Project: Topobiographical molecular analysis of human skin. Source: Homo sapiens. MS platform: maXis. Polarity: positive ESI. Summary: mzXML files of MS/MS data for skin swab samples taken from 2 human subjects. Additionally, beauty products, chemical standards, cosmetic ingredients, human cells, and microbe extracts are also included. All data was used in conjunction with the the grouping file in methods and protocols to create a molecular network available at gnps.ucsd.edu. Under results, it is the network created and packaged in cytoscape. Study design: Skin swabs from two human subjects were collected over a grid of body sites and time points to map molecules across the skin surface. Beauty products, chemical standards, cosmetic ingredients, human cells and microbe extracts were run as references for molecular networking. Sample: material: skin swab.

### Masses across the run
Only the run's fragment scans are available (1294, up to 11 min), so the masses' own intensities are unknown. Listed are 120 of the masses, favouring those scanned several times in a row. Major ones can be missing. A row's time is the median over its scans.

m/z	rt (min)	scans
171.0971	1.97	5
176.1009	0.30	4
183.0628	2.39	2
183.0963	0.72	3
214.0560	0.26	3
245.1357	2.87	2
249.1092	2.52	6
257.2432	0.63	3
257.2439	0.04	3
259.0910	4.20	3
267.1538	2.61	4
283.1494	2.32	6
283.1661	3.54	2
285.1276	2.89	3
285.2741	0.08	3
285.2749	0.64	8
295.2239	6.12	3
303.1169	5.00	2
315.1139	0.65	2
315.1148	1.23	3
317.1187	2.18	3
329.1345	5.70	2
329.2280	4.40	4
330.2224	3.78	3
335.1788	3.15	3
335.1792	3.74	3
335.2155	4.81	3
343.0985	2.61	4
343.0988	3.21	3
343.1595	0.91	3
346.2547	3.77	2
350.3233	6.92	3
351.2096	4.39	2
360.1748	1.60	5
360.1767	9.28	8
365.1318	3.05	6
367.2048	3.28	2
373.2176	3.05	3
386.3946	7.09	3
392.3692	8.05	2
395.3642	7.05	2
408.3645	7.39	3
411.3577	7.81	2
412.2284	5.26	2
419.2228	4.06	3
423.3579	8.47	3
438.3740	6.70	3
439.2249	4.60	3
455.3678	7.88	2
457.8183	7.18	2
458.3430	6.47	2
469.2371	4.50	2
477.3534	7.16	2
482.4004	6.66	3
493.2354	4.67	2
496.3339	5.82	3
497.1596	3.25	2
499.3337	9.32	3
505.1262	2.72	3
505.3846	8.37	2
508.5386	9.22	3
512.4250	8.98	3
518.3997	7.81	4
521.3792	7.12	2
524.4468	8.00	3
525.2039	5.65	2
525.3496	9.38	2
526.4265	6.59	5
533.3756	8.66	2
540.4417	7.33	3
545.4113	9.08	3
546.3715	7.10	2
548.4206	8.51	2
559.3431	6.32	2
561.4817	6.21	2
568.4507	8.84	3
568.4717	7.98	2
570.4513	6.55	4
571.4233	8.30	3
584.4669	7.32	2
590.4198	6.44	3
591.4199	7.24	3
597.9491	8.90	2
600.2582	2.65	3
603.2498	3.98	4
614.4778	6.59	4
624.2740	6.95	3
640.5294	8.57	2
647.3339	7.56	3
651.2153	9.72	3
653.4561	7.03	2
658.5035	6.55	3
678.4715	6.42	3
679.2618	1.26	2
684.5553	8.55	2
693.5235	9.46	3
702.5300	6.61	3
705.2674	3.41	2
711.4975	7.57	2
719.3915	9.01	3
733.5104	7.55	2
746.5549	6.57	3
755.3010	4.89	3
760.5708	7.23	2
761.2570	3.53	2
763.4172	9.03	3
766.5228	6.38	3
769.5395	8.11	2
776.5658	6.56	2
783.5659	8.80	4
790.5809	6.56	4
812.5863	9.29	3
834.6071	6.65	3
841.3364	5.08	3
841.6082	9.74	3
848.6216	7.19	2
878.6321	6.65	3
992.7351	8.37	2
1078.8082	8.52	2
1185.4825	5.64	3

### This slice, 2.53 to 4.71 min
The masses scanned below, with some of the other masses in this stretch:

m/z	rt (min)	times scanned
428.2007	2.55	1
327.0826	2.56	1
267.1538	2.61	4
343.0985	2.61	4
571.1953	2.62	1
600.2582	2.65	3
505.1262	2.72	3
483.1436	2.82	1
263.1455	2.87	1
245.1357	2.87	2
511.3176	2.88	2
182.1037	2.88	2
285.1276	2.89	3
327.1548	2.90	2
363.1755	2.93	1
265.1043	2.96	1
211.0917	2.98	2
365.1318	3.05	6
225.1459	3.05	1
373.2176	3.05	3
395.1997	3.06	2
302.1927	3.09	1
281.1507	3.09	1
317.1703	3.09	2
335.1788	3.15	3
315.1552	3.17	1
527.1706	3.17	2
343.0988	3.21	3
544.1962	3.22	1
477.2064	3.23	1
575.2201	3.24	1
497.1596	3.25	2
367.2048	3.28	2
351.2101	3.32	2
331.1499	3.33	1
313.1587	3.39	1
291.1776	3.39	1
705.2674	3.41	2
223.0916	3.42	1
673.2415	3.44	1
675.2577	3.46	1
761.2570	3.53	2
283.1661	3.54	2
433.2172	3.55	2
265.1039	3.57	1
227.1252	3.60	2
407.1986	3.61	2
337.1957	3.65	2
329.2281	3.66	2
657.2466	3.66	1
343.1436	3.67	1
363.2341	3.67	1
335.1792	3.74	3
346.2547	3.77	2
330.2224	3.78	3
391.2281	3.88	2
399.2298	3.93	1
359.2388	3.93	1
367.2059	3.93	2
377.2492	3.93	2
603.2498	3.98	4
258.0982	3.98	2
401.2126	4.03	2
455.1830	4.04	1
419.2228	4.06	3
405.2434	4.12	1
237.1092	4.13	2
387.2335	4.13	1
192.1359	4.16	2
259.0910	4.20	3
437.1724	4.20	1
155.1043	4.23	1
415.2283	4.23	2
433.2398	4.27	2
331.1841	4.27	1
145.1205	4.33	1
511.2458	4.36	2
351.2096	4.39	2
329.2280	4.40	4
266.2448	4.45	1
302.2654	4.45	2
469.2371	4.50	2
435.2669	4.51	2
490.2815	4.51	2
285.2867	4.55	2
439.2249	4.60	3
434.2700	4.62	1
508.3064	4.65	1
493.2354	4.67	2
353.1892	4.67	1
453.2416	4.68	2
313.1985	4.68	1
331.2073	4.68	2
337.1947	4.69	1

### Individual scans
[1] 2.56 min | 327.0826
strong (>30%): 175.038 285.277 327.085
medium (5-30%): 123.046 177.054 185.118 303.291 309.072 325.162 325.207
Tentative composition C18H15O6+. This scan alone may not settle the call.

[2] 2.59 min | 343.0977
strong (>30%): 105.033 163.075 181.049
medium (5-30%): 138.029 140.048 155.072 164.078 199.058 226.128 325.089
Tentative composition C22H15O4+. May be an in-source fragment.

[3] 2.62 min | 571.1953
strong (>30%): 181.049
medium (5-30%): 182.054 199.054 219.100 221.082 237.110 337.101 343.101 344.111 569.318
Likely formula C26H34O14 ([M+H]+, ion C26H35O14+). This scan alone may not settle the call.
Peak formulas, by exact mass: 181.049 C9H9O4+ | 219.100 C13H15O3+ | 221.082 C12H13O4+ | 237.110 C13H17O4+ | 343.101 C15H19O9+

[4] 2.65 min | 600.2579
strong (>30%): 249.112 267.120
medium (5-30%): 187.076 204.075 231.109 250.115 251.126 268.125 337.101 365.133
Tentative composition C28H42NO13+.
Peak formulas, by exact mass: 187.076 C12H11O2+ | 249.112 C14H17O4+ | 251.126 C14H19O4+ | 267.120 C14H19O5+

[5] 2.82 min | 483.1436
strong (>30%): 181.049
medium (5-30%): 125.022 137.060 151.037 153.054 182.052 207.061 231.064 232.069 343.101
[M+H]+ of C22H26O12; a weak lead is 4-Hydroxy-2-methoxyphenol 1-O-(6-O-syringoyl)glucoside, COc1cc(O)ccc1OC1OC(COC(=O)c2cc(OC)c(O)c(OC)c2)C(O)C(O)C1O or something close to it. Likely class: Tannins.
Ranked candidates for C22H26O12 [M+H]+: 0.20 4-Hydroxy-2-methoxyphenol 1-O-(6-O-syringoyl)glucoside, COc1cc(O)ccc1OC1OC(COC(=O)c2cc(OC)c(O)c(OC)c2)C(O)C(O)C1O | 0.18 COc1cc(OC2OC(COC(=O)c3cc(OC)c(O)c(OC)c3)C(O)C(O)C2O)ccc1O | 0.62 other
Peak formulas, by exact mass: 125.022 C6H5O3+ | 137.060 C8H9O2+ | 151.037 C8H7O3+ | 153.054 C8H9O3+ | 181.049 C9H9O4+ | 231.064 C13H11O4+ | 343.101 C15H19O9+ (C7H8O3 lost)

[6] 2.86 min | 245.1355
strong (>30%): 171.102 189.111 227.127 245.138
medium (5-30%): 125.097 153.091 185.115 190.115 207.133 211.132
Tentative composition C12H21O5+. This scan alone may not settle the call.
Peak formulas, by exact mass: 125.097 C8H13O+ (C4H8O4 lost) | 153.091 C9H13O2+ (C3H8O3 lost) | 171.102 C9H15O3+ (C3H6O2 lost) | 185.115 C10H17O3+ (C2H4O2 lost) | 189.111 C9H17O4+ (C3H4O lost) | 227.127 C12H19O4+ (H2O lost) | 245.138 C12H21O5+ (precursor)

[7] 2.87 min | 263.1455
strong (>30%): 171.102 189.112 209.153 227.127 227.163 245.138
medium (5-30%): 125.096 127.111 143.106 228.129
A weak lead: MG 9:1;O2, C12H22O6, [M+H]+.
Peak formulas, by exact mass: 125.096 C8H13O+ (C4H10O5 lost) | 127.111 C8H15O+ (C4H8O5 lost) | 143.106 C8H15O2+ (C4H8O4 lost) | 171.102 C9H15O3+ (C3H8O3 lost) | 189.112 C9H17O4+ (C3H6O2 lost) | 227.127 C12H19O4+ (2 H2O lost) | 245.138 C12H21O5+ (H2O lost)

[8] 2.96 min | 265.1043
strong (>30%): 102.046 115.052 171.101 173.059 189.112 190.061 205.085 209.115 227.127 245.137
Tentative composition C14H17O5+. This scan alone may not settle the call.

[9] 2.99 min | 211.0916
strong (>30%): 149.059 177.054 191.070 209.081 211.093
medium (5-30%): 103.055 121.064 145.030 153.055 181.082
Tentative composition C9H16NaO4+.

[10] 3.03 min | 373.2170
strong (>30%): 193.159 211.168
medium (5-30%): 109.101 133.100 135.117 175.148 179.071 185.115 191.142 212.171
Likely formula C19H32O7 ([M+H]+, ion C19H33O7+).
Peak formulas, by exact mass: 109.101 C8H13+ | 133.100 C10H13+ | 135.117 C10H15+ | 175.148 C13H19+ (C6H14O7 lost) | 179.071 C10H11O3+ | 185.115 C10H17O3+ (C9H16O4 lost) | 191.142 C13H19O+ (C6H14O6 lost) | 193.159 C13H21O+ (C6H12O6 lost) | 211.168 C13H23O2+ (C6H10O5 lost)

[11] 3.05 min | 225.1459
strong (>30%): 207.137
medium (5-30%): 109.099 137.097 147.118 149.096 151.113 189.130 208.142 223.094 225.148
Likely formula C13H20O3 ([M+H]+, ion C13H21O3+). This scan alone may not settle the call.
Peak formulas, by exact mass: 109.099 C8H13+ (C5H8O3 lost) | 137.097 C9H13O+ (C4H8O2 lost) | 147.118 C11H15+ (C2H6O3 lost) | 149.096 C10H13O+ (C3H8O2 lost) | 207.137 C13H19O2+ (H2O lost) | 225.148 C13H21O3+ (precursor)

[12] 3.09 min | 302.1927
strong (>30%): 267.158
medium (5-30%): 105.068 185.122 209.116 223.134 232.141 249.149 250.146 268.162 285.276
Tentative composition C15H28NO5+. This scan alone may not settle the call.
Peak formulas, by exact mass: 105.068 C8H9+ | 209.116 C12H17O3+ | 223.134 C13H19O3+ | 249.149 C15H21O3+ (2 H2O + NH3 lost) | 267.158 C15H23O4+ (H2O + NH3 lost)

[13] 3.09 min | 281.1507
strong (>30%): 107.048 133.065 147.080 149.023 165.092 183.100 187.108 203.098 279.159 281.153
Tentative composition C19H21O2+. This scan alone may not settle the call. Much of the strong signal is not assigned to this ion.

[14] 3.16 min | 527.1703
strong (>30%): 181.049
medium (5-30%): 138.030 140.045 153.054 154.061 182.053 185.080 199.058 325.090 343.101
[M+H]+ of C24H30O13; a weak lead is COc1cc(C(=O)OCC2OC(Oc3cc(OC)c(OC)c(OC)c3)C(O)C(O)C2O)cc(OC)c1O or something close to it. Likely class: Tannins.
Ranked candidates for C24H30O13 [M+H]+: 0.12 COc1cc(C(=O)OCC2OC(Oc3cc(OC)c(OC)c(OC)c3)C(O)C(O)C2O)cc(OC)c1O | 0.04 COc1cc(OC)c(OC2OC(COC(=O)c3cc(OC)c(O)c(OC)c3)C(O)C(O)C2O)c(OC)c1 (in silico) | 0.84 other
Peak formulas, by exact mass: 153.054 C8H9O3+ | 181.049 C9H9O4+ | 185.080 C9H13O4+ | 199.058 C9H11O5+ | 325.090 C15H17O8+ | 343.101 C15H19O9+ (C9H12O4 lost)

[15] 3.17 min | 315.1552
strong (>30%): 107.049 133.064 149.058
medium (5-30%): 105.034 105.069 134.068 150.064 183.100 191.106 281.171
[M+H]+ of C19H22O4; best candidate, uncertain: Platyphyllonol, O=C(CCc1ccc(O)cc1)CC(O)CCc1ccc(O)cc1.
Ranked candidates for C19H22O4 [M+H]+: 0.52 Platyphyllonol, O=C(CCc1ccc(O)cc1)CC(O)CCc1ccc(O)cc1 | 0.48 other
Peak formulas, by exact mass: 105.034 C7H5O+ | 105.069 C8H9+ | 107.049 C7H7O+ | 133.064 C9H9O+ (C10H14O3 lost) | 149.058 C9H9O2+ (C10H14O2 lost) | 183.100 C10H15O3+ (C9H8O lost) | 191.106 C12H15O2+ (C7H8O2 lost)

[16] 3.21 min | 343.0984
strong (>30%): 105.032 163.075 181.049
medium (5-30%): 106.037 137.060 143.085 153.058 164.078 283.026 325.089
Likely formula C15H20O10 ([M+H-H2O]+, ion C15H19O9+). This scan alone may not settle the call.
Ranked candidates for C15H20O10 [M+H-H2O]+: 0.25 COc1cc(C(=O)OCC2OC(O)C(O)C(O)C2O)cc(OC)c1O | 0.07 Benzoic acid + 1O, 2MeO, O-Hex, COc1cc(C(=O)OC2OC(CO)C(O)C(O)C2O)cc(OC)c1O | 0.06 Glucosyringic acid, COc1cc(C(=O)O)cc(OC)c1OC1OC(CO)C(O)C(O)C1O | 0.62 other
Peak formulas, by exact mass: 105.032 C7H5O+ | 137.060 C8H9O2+ | 143.085 C11H11+ | 163.075 C10H11O2+ (C5H8O7 lost) | 181.049 C9H9O4+ (C6H10O5 lost) | 325.089 C15H17O8+ (H2O lost)

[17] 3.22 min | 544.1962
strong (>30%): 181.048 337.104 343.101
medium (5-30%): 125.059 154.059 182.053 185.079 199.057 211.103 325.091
Comes out with scan 14, and together they fit one molecule, C24H30O13, as [M+H]+ there and [M+NH4]+ here. So this ion is probably C24H34NO13+.
Ranked candidates for C24H30O13 [M+NH4]+: 0.13 COc1cc(C(=O)OCC2OC(Oc3cc(OC)c(OC)c(OC)c3)C(O)C(O)C2O)cc(OC)c1O | 0.87 other
Peak formulas, by exact mass: 125.059 C7H9O2+ | 181.048 C9H9O4+ | 185.079 C9H13O4+ | 199.057 C9H11O5+ | 325.091 C15H17O8+ | 343.101 C15H19O9+

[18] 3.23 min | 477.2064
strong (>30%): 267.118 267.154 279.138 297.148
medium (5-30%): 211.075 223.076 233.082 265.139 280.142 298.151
Tentative composition C25H33O9+. This scan alone may not settle the call.
Peak formulas, by exact mass: 211.075 C14H11O2+ | 223.076 C15H11O2+ | 233.082 C13H13O4+ | 265.139 C15H21O4+ | 279.138 C19H19O2+ (C6H14O7 lost) | 297.148 C19H21O3+ (C6H12O6 lost)

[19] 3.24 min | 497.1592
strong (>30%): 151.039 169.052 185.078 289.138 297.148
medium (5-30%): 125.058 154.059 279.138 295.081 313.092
Tentative composition C23H29O12+. This scan alone may not settle the call.
Ranked candidates for C23H28O12 [M+H]+: 0.10 COc1cc(C(=O)OCC2OC(Oc3cc(OC)c(OC)c(OC)c3)C(O)C(O)C2O)ccc1O | 0.90 other
Peak formulas, by exact mass: 125.058 C7H9O2+ | 151.039 C8H7O3+ | 185.078 C9H13O4+ | 279.138 C19H19O2+ | 289.138 C17H21O4+ | 295.081 C14H15O7+ | 297.148 C19H21O3+ | 313.092 C14H17O8+ (C9H12O4 lost)

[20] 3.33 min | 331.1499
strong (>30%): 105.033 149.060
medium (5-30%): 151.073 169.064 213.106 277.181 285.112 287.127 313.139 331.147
Tentative composition C19H23O5+. This scan alone may not settle the call.
Peak formulas, by exact mass: 105.033 C7H5O+ | 149.060 C9H9O2+ (C10H14O3 lost) | 151.073 C9H11O2+ (C10H12O3 lost) | 169.064 C12H9O+ (C7H14O4 lost) | 285.112 C17H17O4+ (C2H6O lost) | 287.127 C17H19O4+ (C2H4O lost) | 313.139 C19H21O4+ (H2O lost)

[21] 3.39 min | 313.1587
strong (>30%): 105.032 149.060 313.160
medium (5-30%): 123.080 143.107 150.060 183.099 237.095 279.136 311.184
Likely formula C14H26O6 ([M+Na]+, ion C14H26NaO6+). This ion alone may not settle the call.
Peak formulas, by exact mass: 123.080 C8H11O+ | 143.107 C8H15O2+ (C6H11NaO4 lost) | 149.060 C9H9O2+ | 313.160 C14H26NaO6+ (precursor)

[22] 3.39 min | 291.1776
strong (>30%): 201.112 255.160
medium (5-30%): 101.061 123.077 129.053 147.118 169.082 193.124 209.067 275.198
Elutes with scan 21, and together they fit one molecule, C14H26O6, as [M+Na]+ there and [M+H]+ here. The ion is then C14H27O6+.
Ranked candidates for C14H26O6 [M+H]+: 0.10 AA-BD2 linear, O=C(CCCCC(=O)OCCCCO)OCCCCO | 0.05 bis(3-hydroxybutyl) hexanedioate, CC(O)CCOC(=O)CCCCC(=O)OCCC(C)O | 0.03 bis(3-hydroxy-2-methylpropyl) hexanedioate, CC(CO)COC(=O)CCCCC(=O)OCC(C)CO | 0.82 other
Peak formulas, by exact mass: 129.053 C6H9O3+ (C8H18O3 lost) | 201.112 C10H17O4+ (C4H10O2 lost) | 255.160 C14H23O4+ (2 H2O lost)

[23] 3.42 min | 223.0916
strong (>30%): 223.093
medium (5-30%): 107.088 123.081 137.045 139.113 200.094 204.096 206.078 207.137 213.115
Tentative composition C10H16NaO4+. This ion alone may not settle the call.

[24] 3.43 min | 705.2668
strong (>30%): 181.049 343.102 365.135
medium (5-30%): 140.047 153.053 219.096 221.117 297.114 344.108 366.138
Likely formula C35H44O15 ([M+H]+, ion C35H45O15+). This scan alone may not settle the call.
Ranked candidates for C35H44O15 [M+H]+: 0.11 COc1cc(CC(CO)C(CO)Cc2ccc(OC3OC(COC(=O)c4cc(OC)c(O)c(OC)c4)C(O)C(O)C3O)c(OC)c2)ccc1O (in silico) | 0.89 other
Peak formulas, by exact mass: 153.053 C8H9O3+ | 181.049 C9H9O4+ | 221.117 C13H17O3+ | 343.102 C15H19O9+ | 365.135 C22H21O5+

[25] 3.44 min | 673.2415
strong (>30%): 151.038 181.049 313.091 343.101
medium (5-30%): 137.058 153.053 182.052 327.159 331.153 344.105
Likely formula C34H40O14 ([M+H]+, ion C34H41O14+).
Peak formulas, by exact mass: 137.058 C8H9O2+ | 151.038 C8H7O3+ | 153.053 C8H9O3+ | 181.049 C9H9O4+ | 313.091 C14H17O8+ | 327.159 C20H23O4+ | 331.153 C19H23O5+ | 343.101 C15H19O9+

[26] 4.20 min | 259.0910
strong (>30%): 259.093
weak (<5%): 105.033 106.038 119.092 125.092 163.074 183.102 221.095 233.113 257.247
Tentative composition C13H16NaO4+. This ion alone may not settle the call.

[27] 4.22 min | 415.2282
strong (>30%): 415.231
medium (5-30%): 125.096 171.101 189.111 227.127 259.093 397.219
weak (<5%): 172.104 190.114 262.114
Tentative composition C21H35O8+. This ion alone may not settle the call.
Peak formulas, by exact mass: 125.096 C8H13O+ | 171.101 C9H15O3+ | 189.111 C9H17O4+ | 227.127 C12H19O4+ (C9H16O4 lost) | 397.219 C21H33O7+ (H2O lost) | 415.231 C21H35O8+ (precursor)

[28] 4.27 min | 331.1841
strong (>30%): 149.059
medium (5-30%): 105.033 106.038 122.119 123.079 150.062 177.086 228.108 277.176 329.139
Tentative composition C18H28NaO4+. This scan alone may not settle the call.
Peak formulas, by exact mass: 105.033 C7H5O+ | 149.059 C9H9O2+ (C9H19NaO2 lost) | 177.086 C9H14NaO2+ (C9H14O2 lost)

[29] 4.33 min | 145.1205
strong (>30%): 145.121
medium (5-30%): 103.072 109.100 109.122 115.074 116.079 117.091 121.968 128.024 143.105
Tentative composition C8H17O2+. This scan alone may not settle the call.

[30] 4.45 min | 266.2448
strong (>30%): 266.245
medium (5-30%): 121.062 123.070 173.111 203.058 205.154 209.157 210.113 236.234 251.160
Tentative composition C17H32NO+. This scan alone may not settle the call.

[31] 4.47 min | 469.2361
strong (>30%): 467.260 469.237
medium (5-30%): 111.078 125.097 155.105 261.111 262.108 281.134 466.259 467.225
Tentative composition C22H38NaO9+. This ion alone may not settle the call.

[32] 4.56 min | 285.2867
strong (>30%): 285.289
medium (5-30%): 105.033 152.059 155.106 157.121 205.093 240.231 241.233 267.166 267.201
Tentative composition C17H37N2O+. This scan alone may not settle the call.

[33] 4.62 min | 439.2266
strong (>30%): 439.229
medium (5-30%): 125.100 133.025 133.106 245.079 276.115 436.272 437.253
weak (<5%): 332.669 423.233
Tentative composition C21H36NaO8+. This ion alone may not settle the call.

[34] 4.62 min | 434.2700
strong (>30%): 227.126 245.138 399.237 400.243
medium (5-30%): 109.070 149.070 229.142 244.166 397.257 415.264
Likely formula C21H36O8 ([M+NH4]+, ion C21H40NO8+). This scan alone may not settle the call.
Peak formulas, by exact mass: 227.126 C12H19O4+ | 229.142 C12H21O4+ | 245.138 C12H21O5+ (C9H19NO3 lost) | 399.237 C21H35O7+ (H2O + NH3 lost)

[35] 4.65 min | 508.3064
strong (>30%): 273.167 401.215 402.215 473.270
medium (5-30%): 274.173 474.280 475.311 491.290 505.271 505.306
Likely formula C24H42O10 ([M+NH4]+, ion C24H46NO10+). This scan alone may not settle the call.
Ranked candidates for C24H42O10 [M+NH4]+: 0.30 O=C(CCCCC(=O)OCCCCOC(=O)CCCCC(=O)OCCCCO)OCCCCO | 0.70 other
Peak formulas, by exact mass: 273.167 C14H25O5+ | 473.270 C24H41O9+ (H2O + NH3 lost)

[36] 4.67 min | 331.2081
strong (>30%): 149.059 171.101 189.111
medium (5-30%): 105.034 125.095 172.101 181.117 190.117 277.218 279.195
Tentative composition C17H31O6+. This scan alone may not settle the call.
Peak formulas, by exact mass: 105.034 C7H5O+ | 125.095 C8H13O+ | 149.059 C9H9O2+ | 171.101 C9H15O3+ (C8H16O3 lost) | 189.111 C9H17O4+ (C8H14O2 lost)

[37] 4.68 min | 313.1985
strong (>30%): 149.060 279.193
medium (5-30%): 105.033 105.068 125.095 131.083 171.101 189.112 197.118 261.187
Tentative composition C17H29O5+. This scan alone may not settle the call.
Ranked candidates for C17H28O5 [M+H]+: 0.25 Arteether, CCOC1OC2OC3(C)CCC4C(C)CCC(C1C)C24OO3 | 0.04 7-O-methylkoninginin D, CCCCCCC(O)C1CC(OC)C2=C(O1)C(O)CCC2=O | 0.71 other
Peak formulas, by exact mass: 105.033 C7H5O+ | 105.068 C8H9+ | 125.095 C8H13O+ (C9H16O4 lost) | 131.083 C10H11+ | 149.060 C9H9O2+ | 171.101 C9H15O3+ (C8H14O2 lost) | 189.112 C9H17O4+ (C8H12O lost)

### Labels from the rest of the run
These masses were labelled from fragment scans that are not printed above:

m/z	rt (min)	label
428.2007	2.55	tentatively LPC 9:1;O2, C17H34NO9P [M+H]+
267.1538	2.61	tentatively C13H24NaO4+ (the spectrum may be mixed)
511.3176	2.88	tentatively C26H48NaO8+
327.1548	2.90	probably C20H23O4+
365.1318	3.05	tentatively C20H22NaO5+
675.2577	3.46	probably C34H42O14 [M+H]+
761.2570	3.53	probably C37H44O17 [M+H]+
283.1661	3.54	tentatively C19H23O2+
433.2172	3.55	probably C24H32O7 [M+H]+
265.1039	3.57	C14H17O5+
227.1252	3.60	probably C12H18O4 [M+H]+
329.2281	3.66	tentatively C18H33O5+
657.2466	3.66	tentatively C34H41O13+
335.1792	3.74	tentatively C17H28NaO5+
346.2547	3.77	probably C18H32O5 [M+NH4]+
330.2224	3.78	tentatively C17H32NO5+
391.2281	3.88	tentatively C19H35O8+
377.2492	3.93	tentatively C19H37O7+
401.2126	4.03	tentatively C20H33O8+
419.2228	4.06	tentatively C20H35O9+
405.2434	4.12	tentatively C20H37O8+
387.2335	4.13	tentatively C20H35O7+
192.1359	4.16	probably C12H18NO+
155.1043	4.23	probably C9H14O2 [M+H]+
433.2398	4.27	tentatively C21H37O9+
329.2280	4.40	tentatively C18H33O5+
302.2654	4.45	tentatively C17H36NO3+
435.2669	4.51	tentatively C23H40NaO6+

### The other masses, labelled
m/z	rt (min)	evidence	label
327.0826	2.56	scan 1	tentatively C18H15O6+
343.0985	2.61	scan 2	tentatively C22H15O4+
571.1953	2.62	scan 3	probably C26H34O14 [M+H]+
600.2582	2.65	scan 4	tentatively C28H42NO13+
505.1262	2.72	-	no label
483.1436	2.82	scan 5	tentatively 4-Hydroxy-2-methoxyphenol 1-O-(6-O-syringoyl)glucoside or an isomer, C22H26O12 [M+H]+
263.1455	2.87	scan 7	tentatively MG 9:1;O2, C12H22O6 [M+H]+
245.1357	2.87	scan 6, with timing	probably [M+H-H2O]+ of the molecule that gives 263.1455 (tentatively MG 9:1;O2)
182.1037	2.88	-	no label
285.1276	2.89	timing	probably [M+Na]+ of the molecule that gives 263.1455 (tentatively MG 9:1;O2)
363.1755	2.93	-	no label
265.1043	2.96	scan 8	tentatively C14H17O5+
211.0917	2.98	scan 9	tentatively C9H16NaO4+
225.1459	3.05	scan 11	probably C13H20O3 [M+H]+
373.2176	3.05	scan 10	probably C19H32O7 [M+H]+
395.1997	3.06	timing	probably [M+Na]+ of the molecule that gives 373.2176 (C19H32O7)
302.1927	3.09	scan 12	tentatively C15H28NO5+
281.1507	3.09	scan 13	tentatively C19H21O2+ (the spectrum may be mixed)
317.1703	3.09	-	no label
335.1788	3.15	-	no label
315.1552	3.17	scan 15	tentatively Platyphyllonol, C19H22O4 [M+H]+
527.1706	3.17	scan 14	tentatively COc1cc(C(=O)OCC2OC(Oc3cc(OC)c(OC)c(OC)c3)C(O)C(O)C2O)cc(OC)c1O or an isomer, C24H30O13 [M+H]+
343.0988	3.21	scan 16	probably C15H20O10 [M+H-H2O]+
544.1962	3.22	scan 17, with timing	probably [M+NH4]+ of the molecule that gives 527.1706 (C24H30O13)
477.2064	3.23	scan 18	tentatively C25H33O9+
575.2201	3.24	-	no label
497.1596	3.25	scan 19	tentatively C23H29O12+
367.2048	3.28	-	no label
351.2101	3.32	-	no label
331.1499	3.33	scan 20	tentatively C19H23O5+
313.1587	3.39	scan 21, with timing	probably [M+Na]+ of the molecule that gives 291.1776 (C14H26O6)
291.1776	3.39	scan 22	probably C14H26O6 [M+H]+
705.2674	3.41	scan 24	probably C35H44O15 [M+H]+
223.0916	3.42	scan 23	tentatively C10H16NaO4+
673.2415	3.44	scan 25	probably C34H40O14 [M+H]+
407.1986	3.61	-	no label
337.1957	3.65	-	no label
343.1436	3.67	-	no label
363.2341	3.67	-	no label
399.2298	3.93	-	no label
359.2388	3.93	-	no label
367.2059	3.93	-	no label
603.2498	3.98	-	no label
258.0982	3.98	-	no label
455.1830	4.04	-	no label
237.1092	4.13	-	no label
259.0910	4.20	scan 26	tentatively C13H16NaO4+
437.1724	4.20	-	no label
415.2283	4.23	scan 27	tentatively C21H35O8+
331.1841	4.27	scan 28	tentatively C18H28NaO4+
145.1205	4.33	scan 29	tentatively C8H17O2+
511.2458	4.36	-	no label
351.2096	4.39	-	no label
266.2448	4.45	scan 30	tentatively C17H32NO+
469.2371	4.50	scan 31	tentatively C22H38NaO9+
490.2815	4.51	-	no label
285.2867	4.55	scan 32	tentatively C17H37N2O+
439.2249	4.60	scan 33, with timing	probably [M+Na]+ of the molecule that gives 434.2700 (C21H36O8)
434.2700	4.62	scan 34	probably C21H36O8 [M+NH4]+
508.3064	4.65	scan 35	probably C24H42O10 [M+NH4]+
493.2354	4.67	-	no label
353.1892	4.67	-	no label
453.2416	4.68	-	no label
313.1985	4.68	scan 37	tentatively C17H29O5+
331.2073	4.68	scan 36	tentatively C17H31O6+
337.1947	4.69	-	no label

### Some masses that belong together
- At 2.87 min, 3 masses probably come from one molecule, tentatively MG 9:1;O2 (C12H22O6): 263.1455 [M+H]+, 285.1276 [M+Na]+ and 245.1357 [M+H-H2O]+.
- At 3.05 min, 2 masses probably come from one molecule, C19H32O7: 373.2176 [M+H]+ and 395.1997 [M+Na]+.
- At 3.17 min, 2 masses probably come from one molecule, tentatively COc1cc(C(=O)OCC2OC(Oc3cc(OC)c(OC)c(OC)c3)C(O)C(O)C2O)cc(OC)c1O or an isomer (C24H30O13): 527.1706 [M+H]+ and 544.1962 [M+NH4]+.
- At 3.39 min, 2 masses probably come from one molecule, C14H26O6: 291.1776 [M+H]+ and 313.1587 [M+Na]+.
- At 4.62 min, 2 masses probably come from one molecule, C21H36O8: 434.2700 [M+NH4]+ and 439.2249 [M+Na]+.